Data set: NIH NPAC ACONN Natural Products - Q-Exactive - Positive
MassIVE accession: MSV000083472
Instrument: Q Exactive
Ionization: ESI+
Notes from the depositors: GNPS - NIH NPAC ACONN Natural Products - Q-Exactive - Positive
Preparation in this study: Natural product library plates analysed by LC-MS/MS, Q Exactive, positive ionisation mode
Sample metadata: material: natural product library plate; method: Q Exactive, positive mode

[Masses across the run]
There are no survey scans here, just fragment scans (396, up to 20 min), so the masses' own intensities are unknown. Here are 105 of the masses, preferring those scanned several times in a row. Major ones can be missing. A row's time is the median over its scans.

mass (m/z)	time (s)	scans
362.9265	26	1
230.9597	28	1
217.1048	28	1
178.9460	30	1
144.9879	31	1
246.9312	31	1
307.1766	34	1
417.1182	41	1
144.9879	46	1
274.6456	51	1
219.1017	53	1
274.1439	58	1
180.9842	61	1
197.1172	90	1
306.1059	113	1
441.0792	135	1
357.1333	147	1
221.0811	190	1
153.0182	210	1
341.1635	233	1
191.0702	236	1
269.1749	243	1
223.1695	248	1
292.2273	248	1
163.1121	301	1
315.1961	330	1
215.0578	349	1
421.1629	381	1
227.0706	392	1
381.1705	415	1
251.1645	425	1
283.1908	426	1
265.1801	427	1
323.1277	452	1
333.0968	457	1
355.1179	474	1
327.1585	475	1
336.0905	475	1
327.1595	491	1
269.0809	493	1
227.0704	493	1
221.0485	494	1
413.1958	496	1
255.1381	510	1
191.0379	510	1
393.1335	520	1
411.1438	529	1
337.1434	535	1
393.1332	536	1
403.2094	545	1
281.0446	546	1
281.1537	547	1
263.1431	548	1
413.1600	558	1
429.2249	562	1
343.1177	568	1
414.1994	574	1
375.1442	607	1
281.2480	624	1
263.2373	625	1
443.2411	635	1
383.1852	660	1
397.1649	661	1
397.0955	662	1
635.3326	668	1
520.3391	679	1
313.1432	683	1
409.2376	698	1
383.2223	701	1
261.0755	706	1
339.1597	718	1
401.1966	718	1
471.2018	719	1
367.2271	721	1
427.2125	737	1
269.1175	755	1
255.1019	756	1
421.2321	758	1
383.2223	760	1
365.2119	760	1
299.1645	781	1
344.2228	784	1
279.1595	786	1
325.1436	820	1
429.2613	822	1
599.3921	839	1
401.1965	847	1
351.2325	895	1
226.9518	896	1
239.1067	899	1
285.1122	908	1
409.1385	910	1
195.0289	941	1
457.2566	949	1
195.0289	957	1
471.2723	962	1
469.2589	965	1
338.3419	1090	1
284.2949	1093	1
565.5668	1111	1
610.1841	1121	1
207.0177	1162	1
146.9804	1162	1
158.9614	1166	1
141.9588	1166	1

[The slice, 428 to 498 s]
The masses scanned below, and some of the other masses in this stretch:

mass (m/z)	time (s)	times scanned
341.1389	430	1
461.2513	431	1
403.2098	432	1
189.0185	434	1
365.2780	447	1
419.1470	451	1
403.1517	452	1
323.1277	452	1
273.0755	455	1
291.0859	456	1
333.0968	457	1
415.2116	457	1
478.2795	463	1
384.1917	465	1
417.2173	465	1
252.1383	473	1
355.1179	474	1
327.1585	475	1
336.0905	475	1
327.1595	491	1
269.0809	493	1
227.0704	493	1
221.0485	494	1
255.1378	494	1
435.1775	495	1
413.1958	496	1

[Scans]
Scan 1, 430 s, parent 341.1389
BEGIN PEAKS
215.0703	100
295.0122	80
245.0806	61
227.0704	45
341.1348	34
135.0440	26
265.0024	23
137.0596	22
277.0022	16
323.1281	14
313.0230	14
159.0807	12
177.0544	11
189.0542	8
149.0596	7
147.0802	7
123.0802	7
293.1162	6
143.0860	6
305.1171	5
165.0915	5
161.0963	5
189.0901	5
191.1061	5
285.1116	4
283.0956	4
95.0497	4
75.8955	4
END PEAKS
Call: Ion formula C20H21O5+; adduct and structure open.
Annotated peaks:
- m/z 341.1348 C20H21O5+ precursor
- m/z 323.1281 C20H19O4+ (H2O lost)
- m/z 305.1171 C20H17O3+ (2 H2O lost)
- m/z 293.1162 C19H17O3+ (CH4O2 lost)
- m/z 285.1116 C17H17O4+ (C3H4O lost)
- m/z 283.0956 C17H15O4+ (C3H6O lost)
- m/z 245.0806 C14H13O4+ (C6H8O lost)
- m/z 227.0704 C14H11O3+ (C6H10O2 lost)
- m/z 215.0703 C13H11O3+ (C7H10O2 lost)
- m/z 191.1061 C12H15O2+ (C8H6O3 lost)
- m/z 189.0901 C12H13O2+ (C8H8O3 lost)
- m/z 189.0542 C11H9O3+ (C9H12O2 lost)
- m/z 177.0544 C10H9O3+ (C10H12O2 lost)
- m/z 165.0915 C10H13O2+ (C10H8O3 lost)
- m/z 161.0963 C11H13O+ (C9H8O4 lost)
- m/z 159.0807 C11H11O+ (C9H10O4 lost)
- m/z 149.0596 C9H9O2+ (C11H12O3 lost)
- m/z 147.0802 C10H11O+ (C10H10O4 lost)
- m/z 143.0860 C11H11+ (C9H10O5 lost)
- m/z 137.0596 C8H9O2+
- m/z 135.0440 C8H7O2+
- m/z 123.0802 C8H11O+

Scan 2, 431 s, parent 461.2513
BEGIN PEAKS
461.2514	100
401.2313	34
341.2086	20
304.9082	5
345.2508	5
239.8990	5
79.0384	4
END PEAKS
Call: Ion formula C24H38NaO7+; adduct and structure open.
Chance of each structure for C24H38O7 [M+Na]+:
- klysimplexin E, C=C1CC2OC(C3C(C(C)C)C(O)CC(C)(OC(C)=O)C23)C(C)(OC(C)=O)CCC1O: 0.16
- none of these: 0.84
Annotated peaks:
- m/z 461.2514 C24H38NaO7+ precursor
- m/z 341.2086 C20H30NaO3+ (C4H8O4 lost)
- m/z 79.0384 C2H7O3+

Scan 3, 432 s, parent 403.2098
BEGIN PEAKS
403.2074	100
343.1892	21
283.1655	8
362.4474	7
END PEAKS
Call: Ion formula C21H32NaO6+; adduct and structure open.

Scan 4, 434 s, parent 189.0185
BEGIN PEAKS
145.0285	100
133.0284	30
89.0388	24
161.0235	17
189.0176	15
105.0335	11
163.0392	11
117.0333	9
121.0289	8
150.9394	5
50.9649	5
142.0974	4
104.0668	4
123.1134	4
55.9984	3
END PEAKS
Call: C10H5O4+; most likely C10H4O4 as [M+H]+. No structure assigned.
Chance of each structure for C10H4O4 [M+H]+:
- furo[3,2-e][1]benzofuran-4,5-dione, O=C1C(=O)c2occc2-c2ccoc21: 0.10
- none of these: 0.90
Annotated peaks:
- m/z 189.0176 C10H5O4+ precursor
- m/z 161.0235 C9H5O3+ (CO lost)
- m/z 145.0285 C9H5O2+ (CO2 lost)
- m/z 133.0284 C8H5O2+ (C2O2 lost)
- m/z 117.0333 C8H5O+ (C2O3 lost)
- m/z 105.0335 C7H5O+ (C3O3 lost)
- m/z 89.0388 C7H5+ (C3O4 lost)

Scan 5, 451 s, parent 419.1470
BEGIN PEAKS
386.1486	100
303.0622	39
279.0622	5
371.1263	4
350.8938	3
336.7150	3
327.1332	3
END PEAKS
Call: Ranked ion formulas (unconfirmed): C23H24NaO6+ 0.49; C18H28O9P+ 0.33; C20H28KO7+ 0.10.

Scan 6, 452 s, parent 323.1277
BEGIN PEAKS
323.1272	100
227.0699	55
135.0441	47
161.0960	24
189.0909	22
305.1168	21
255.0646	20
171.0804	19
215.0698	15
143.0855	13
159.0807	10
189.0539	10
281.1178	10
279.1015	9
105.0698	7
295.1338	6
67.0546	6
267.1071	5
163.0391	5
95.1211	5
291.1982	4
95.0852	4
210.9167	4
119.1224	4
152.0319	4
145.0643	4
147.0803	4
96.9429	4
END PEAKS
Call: Ion formula C20H19O4+; adduct and structure open.
Annotated peaks:
- m/z 323.1272 C20H19O4+ precursor
- m/z 305.1168 C20H17O3+ (H2O lost)
- m/z 295.1338 C19H19O3+ (CO lost)
- m/z 281.1178 C18H17O3+ (C2H2O lost)
- m/z 279.1015 C18H15O3+ (C2H4O lost)
- m/z 255.0646 C15H11O4+ (C5H8 lost)
- m/z 227.0699 C14H11O3+ (C6H8O lost)
- m/z 215.0698 C13H11O3+ (C7H8O lost)
- m/z 189.0909 C12H13O2+ (C8H6O2 lost)
- m/z 189.0539 C11H9O3+ (C9H10O lost)
- m/z 171.0804 C12H11O+ (C8H8O3 lost)
- m/z 163.0391 C9H7O3+ (C11H12O lost)
- m/z 161.0960 C11H13O+ (C9H6O3 lost)
- m/z 159.0807 C11H11O+ (C9H8O3 lost)
- m/z 147.0803 C10H11O+ (C10H8O3 lost)
- m/z 145.0643 C10H9O+ (C10H10O3 lost)
- m/z 143.0855 C11H11+ (C9H8O4 lost)
- m/z 135.0441 C8H7O2+ (C12H12O2 lost)
- m/z 105.0698 C8H9+
- m/z 95.0852 C7H11+
- m/z 67.0546 C5H7+

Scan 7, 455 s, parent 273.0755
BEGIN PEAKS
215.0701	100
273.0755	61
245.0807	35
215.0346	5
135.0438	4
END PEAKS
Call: Ion formula C15H13O5+; adduct and structure open. Likely class: Kavalactones.
Annotated peaks:
- m/z 273.0755 C15H13O5+ precursor
- m/z 245.0807 C14H13O4+ (CO lost)
- m/z 215.0701 C13H11O3+ (C2H2O2 lost)
- m/z 215.0346 C12H7O4+ (C3H6O lost)
- m/z 135.0438 C8H7O2+ (C7H6O3 lost)

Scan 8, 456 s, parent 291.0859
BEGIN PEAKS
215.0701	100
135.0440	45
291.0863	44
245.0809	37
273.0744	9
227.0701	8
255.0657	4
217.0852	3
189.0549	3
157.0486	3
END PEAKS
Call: C15H15O6+; most likely C15H14O6 as [M+H]+. No structure assigned.
Annotated peaks:
- m/z 291.0863 C15H15O6+ precursor
- m/z 255.0657 C15H11O4+ (2 H2O lost)
- m/z 245.0809 C14H13O4+ (CH2O2 lost)
- m/z 227.0701 C14H11O3+ (CH2O2 + H2O lost)
- m/z 215.0701 C13H11O3+ (C2H4O3 lost)
- m/z 135.0440 C8H7O2+ (C7H8O4 lost)

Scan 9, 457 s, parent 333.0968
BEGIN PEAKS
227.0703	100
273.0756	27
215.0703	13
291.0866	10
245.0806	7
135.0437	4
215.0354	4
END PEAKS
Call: C17H17O7+; most likely C17H16O7 as [M+H]+. No structure assigned.
Annotated peaks:
- m/z 291.0866 C15H15O6+ (C2H2O lost)
- m/z 273.0756 C15H13O5+ (C2H4O2 lost)
- m/z 245.0806 C14H13O4+ (C3H4O3 lost)
- m/z 227.0703 C14H11O3+ (C3H6O4 lost)
- m/z 215.0703 C13H11O3+ (C4H6O4 lost)
- m/z 135.0437 C8H7O2+ (C9H10O5 lost)

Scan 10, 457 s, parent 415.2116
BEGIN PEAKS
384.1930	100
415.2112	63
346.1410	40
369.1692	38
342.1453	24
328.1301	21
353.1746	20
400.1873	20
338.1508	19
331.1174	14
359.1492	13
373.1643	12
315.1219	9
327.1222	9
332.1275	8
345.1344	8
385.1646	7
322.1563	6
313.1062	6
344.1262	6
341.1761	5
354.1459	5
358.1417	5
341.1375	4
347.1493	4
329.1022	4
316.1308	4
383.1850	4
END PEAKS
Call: [M+H-H2O]+ of Schizandrin (C24H32O7); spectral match. COc1cc2c(c(OC)c1OC)-c1c(cc(OC)c(OC)c1OC)CC(C)(O)C(C)C2.
Annotated peaks:
- m/z 415.2112 C24H31O6+ precursor
- m/z 400.1873 C23H28O6+•
- m/z 385.1646 C22H25O6+ (C2H6 lost)
- m/z 384.1930 C23H28O5+•
- m/z 383.1850 C23H27O5+ (CH4O lost)
- m/z 373.1643 C21H25O6+ (C3H6 lost)
- m/z 369.1692 C22H25O5+ (C2H6O lost)
- m/z 359.1492 C20H23O6+ (C4H8 lost)
- m/z 353.1746 C22H25O4+ (C2H6O2 lost)
- m/z 347.1493 C19H23O6+ (C5H8 lost)
- m/z 346.1410 C19H22O6+•
- m/z 345.1344 C19H21O6+ (C5H10 lost)
- m/z 342.1453 C20H22O5+•
- m/z 341.1375 C20H21O5+ (C4H10O lost)
- m/z 338.1508 C21H22O4+•
- m/z 331.1174 C18H19O6+ (C6H12 lost)
- m/z 329.1022 C18H17O6+ (C6H14 lost)
- m/z 328.1301 C19H20O5+•
- m/z 327.1222 C19H19O5+ (C5H12O lost)
- m/z 315.1219 C18H19O5+ (C6H12O lost)
- m/z 313.1062 C18H17O5+ (C6H14O lost)

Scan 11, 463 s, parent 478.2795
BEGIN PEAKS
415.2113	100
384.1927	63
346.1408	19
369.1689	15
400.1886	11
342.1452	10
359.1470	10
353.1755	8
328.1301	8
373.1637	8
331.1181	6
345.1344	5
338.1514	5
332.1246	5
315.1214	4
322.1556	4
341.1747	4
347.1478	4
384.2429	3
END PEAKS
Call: Tentatively Marlignan J, CCOC1c2cc(OC)c(OC)c(OC)c2-c2c(cc(OC)c(OC)c2OC)CC(C)C1C (C26H36O7, [M+NH4]+). Likely class: Tannins.
Chance of each structure for C26H36O7 [M+NH4]+:
- Marlignan J, CCOC1c2cc(OC)c(OC)c(OC)c2-c2c(cc(OC)c(OC)c2OC)CC(C)C1C: 0.61
- none of these: 0.39
Annotated peaks:
- m/z 415.2113 C24H31O6+
- m/z 400.1886 C23H28O6+•
- m/z 384.1927 C23H28O5+•
- m/z 346.1408 C19H22O6+•

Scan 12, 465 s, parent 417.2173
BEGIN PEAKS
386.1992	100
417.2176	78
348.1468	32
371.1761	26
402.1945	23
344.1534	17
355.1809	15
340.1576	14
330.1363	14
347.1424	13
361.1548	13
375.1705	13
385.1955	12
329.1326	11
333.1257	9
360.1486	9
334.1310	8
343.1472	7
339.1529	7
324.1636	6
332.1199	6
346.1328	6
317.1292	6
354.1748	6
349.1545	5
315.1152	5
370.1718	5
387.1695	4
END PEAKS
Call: Losses from the precursor: C3H6 to 375.1705, C2H6O to 371.1761, C4H8 to 361.1548.

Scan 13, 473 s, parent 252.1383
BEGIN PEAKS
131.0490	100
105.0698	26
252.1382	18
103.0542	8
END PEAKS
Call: Ion formula C17H18NO+; adduct and structure open. Likely class: Cinnamic acids and derivatives.
Annotated peaks:
- m/z 252.1382 C17H18NO+ precursor
- m/z 131.0490 C9H7O+ (C8H11N lost)
- m/z 105.0698 C8H9+ (C9H9NO lost)
- m/z 103.0542 C8H7+ (C9H11NO lost)

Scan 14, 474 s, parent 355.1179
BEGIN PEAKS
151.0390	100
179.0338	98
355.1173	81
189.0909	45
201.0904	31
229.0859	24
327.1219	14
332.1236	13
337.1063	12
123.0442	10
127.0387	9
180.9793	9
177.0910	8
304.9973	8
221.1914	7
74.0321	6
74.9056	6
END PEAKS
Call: [M+H]+ of C20H18O6; a weak lead is CC1(C)C=Cc2c(ccc(C3COc4cc(O)cc(O)c4C3=O)c2O)O1 or something close to it. Likely class: Isoflavonoids.
Chance of each structure for C20H18O6 [M+H]+:
- CC1(C)C=Cc2c(ccc(C3COc4cc(O)cc(O)c4C3=O)c2O)O1: 0.25
- CC1(C)C=Cc2c(O)ccc(C3COc4cc(O)cc(O)c4C3=O)c2O1: 0.20
- CC1(C)C=Cc2cc(C3COc4cc(O)cc(O)c4C3=O)cc(O)c2O1: 0.12
- none of these: 0.43
Annotated peaks:
- m/z 355.1173 C20H19O6+ precursor
- m/z 337.1063 C20H17O5+ (H2O lost)
- m/z 327.1219 C19H19O5+ (CO lost)
- m/z 229.0859 C14H13O3+ (C6H6O3 lost)
- m/z 201.0904 C13H13O2+ (C7H6O4 lost)
- m/z 189.0909 C12H13O2+ (C8H6O4 lost)
- m/z 179.0338 C9H7O4+ (C11H12O2 lost)
- m/z 177.0910 C11H13O2+ (C9H6O4 lost)
- m/z 151.0390 C8H7O3+
- m/z 127.0387 C6H7O3+
- m/z 123.0442 C7H7O2+

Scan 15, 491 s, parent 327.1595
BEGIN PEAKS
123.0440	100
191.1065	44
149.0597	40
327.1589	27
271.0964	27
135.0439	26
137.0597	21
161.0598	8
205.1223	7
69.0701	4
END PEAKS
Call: [M+H]+ of C20H22O4. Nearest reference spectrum Preglabridin, c1cc(O)cc(O)c1C1COc2c(ccc(O)c2CC=C(C)C)C1; the fit is partial, so an isomer is as likely. Class: Phenylpropanoids and polyketides > Isoflavonoids.
Annotated peaks:
- m/z 327.1589 C20H23O4+ precursor
- m/z 271.0964 C16H15O4+ (C4H8 lost)
- m/z 191.1065 C12H15O2+ (C8H8O2 lost)
- m/z 161.0598 C10H9O2+ (C10H14O2 lost)
- m/z 149.0597 C9H9O2+ (C11H14O2 lost)
- m/z 137.0597 C8H9O2+ (C12H14O2 lost)
- m/z 135.0439 C8H7O2+ (C12H16O2 lost)
- m/z 123.0440 C7H7O2+

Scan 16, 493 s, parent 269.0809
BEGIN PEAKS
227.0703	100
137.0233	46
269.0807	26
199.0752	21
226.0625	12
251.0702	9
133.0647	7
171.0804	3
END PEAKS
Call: Ion formula C16H13O4+; adduct and structure open.
Annotated peaks:
- m/z 269.0807 C16H13O4+ precursor
- m/z 251.0702 C16H11O3+ (H2O lost)
- m/z 227.0703 C14H11O3+ (C2H2O lost)
- m/z 226.0625 C14H10O3+•
- m/z 199.0752 C13H11O2+ (C3H2O2 lost)
- m/z 137.0233 C7H5O3+ (C9H8O lost)
- m/z 133.0647 C9H9O+ (C7H4O3 lost)

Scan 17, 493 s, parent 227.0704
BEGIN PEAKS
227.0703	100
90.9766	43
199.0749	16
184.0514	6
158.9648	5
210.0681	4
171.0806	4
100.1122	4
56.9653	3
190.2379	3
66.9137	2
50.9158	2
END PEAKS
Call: Ion formula C14H11O3+; adduct and structure open. This scan alone may not settle the call.

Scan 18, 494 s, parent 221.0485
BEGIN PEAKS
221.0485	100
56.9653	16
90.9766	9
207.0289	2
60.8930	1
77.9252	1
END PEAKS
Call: Likely inorganic or metal-containing ion.

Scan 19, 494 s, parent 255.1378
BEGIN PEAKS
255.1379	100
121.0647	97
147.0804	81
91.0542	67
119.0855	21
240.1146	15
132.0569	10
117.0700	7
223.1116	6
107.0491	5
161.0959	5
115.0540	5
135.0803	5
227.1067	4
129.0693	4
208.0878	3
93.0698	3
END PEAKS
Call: Ion formula C17H19O2+; adduct and structure open.
Annotated peaks:
- m/z 255.1379 C17H19O2+ precursor
- m/z 240.1146 C16H16O2+•
- m/z 227.1067 C15H15O2+ (C2H4 lost)
- m/z 223.1116 C16H15O+ (CH4O lost)
- m/z 161.0959 C11H13O+ (C6H6O lost)
- m/z 147.0804 C10H11O+ (C7H8O lost)
- m/z 135.0803 C9H11O+ (C8H8O lost)
- m/z 132.0569 C9H8O+•
- m/z 121.0647 C8H9O+ (C9H10O lost)
- m/z 119.0855 C9H11+ (C8H8O2 lost)
- m/z 117.0700 C9H9+ (C8H10O2 lost)
- m/z 115.0540 C9H7+ (C8H12O2 lost)
- m/z 107.0491 C7H7O+ (C10H12O lost)
- m/z 91.0542 C7H7+ (C10H12O2 lost)

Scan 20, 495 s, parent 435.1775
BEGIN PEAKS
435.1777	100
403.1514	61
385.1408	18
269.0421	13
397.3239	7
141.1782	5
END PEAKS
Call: Ion formula probably C24H28NaO6+.
Annotated peaks:
- m/z 435.1777 C24H28NaO6+ precursor
- m/z 403.1514 C23H24NaO5+ (CH4O lost)
- m/z 269.0421 C13H10NaO5+ (C11H18O lost)

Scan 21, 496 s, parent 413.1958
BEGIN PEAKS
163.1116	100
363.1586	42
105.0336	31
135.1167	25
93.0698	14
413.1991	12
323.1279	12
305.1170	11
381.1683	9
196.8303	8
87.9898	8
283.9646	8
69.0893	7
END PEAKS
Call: Ion formula probably C24H29O6+. This ion alone may not settle the call.
Annotated peaks:
- m/z 413.1991 C24H29O6+ precursor
- m/z 381.1683 C23H25O5+ (CH4O lost)
- m/z 363.1586 C23H23O4+
- m/z 323.1279 C20H19O4+ (C4H10O2 lost)
- m/z 163.1116 C11H15O+
- m/z 135.1167 C10H15+
- m/z 105.0336 C7H5O+
- m/z 93.0698 C7H9+

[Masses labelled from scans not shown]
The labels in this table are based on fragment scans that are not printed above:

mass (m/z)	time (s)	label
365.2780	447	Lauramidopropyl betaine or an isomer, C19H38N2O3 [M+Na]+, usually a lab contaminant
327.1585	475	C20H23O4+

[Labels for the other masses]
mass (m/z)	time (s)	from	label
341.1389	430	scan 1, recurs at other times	C20H21O5+ (perhaps background, or a peak's tail)
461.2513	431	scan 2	C24H38NaO7+
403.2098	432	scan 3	C21H32NaO6+
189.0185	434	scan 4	probably C10H4O4 [M+H]+
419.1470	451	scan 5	unknown
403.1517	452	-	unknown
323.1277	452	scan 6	C20H19O4+
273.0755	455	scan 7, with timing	probably [M+H-H2O]+ of the molecule that gives 291.0859 (C15H14O6)
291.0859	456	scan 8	probably C15H14O6 [M+H]+
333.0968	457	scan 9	probably C17H16O7 [M+H]+
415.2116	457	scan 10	putatively Schizandrin, C24H32O7 [M+H-H2O]+
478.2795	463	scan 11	tentatively Marlignan J, C26H36O7 [M+NH4]+
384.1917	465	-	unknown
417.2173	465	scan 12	unknown
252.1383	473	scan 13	C17H18NO+
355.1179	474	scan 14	tentatively CC1(C)C=Cc2c(ccc(C3COc4cc(O)cc(O)c4C3=O)c2O)O1 or an isomer, C20H18O6 [M+H]+
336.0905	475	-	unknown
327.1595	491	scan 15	tentatively Preglabridin or an isomer, C20H22O4 [M+H]+
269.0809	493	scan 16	C16H13O4+
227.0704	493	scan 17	probably C14H11O3+
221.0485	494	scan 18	probably an inorganic or metal-containing ion
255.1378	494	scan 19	C17H19O2+
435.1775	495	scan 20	tentatively C24H28NaO6+
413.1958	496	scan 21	tentatively C24H29O6+

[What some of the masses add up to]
- At 456 s, 2 masses probably come from one molecule, C15H14O6: 291.0859 [M+H]+ and 273.0755 [M+H-H2O]+.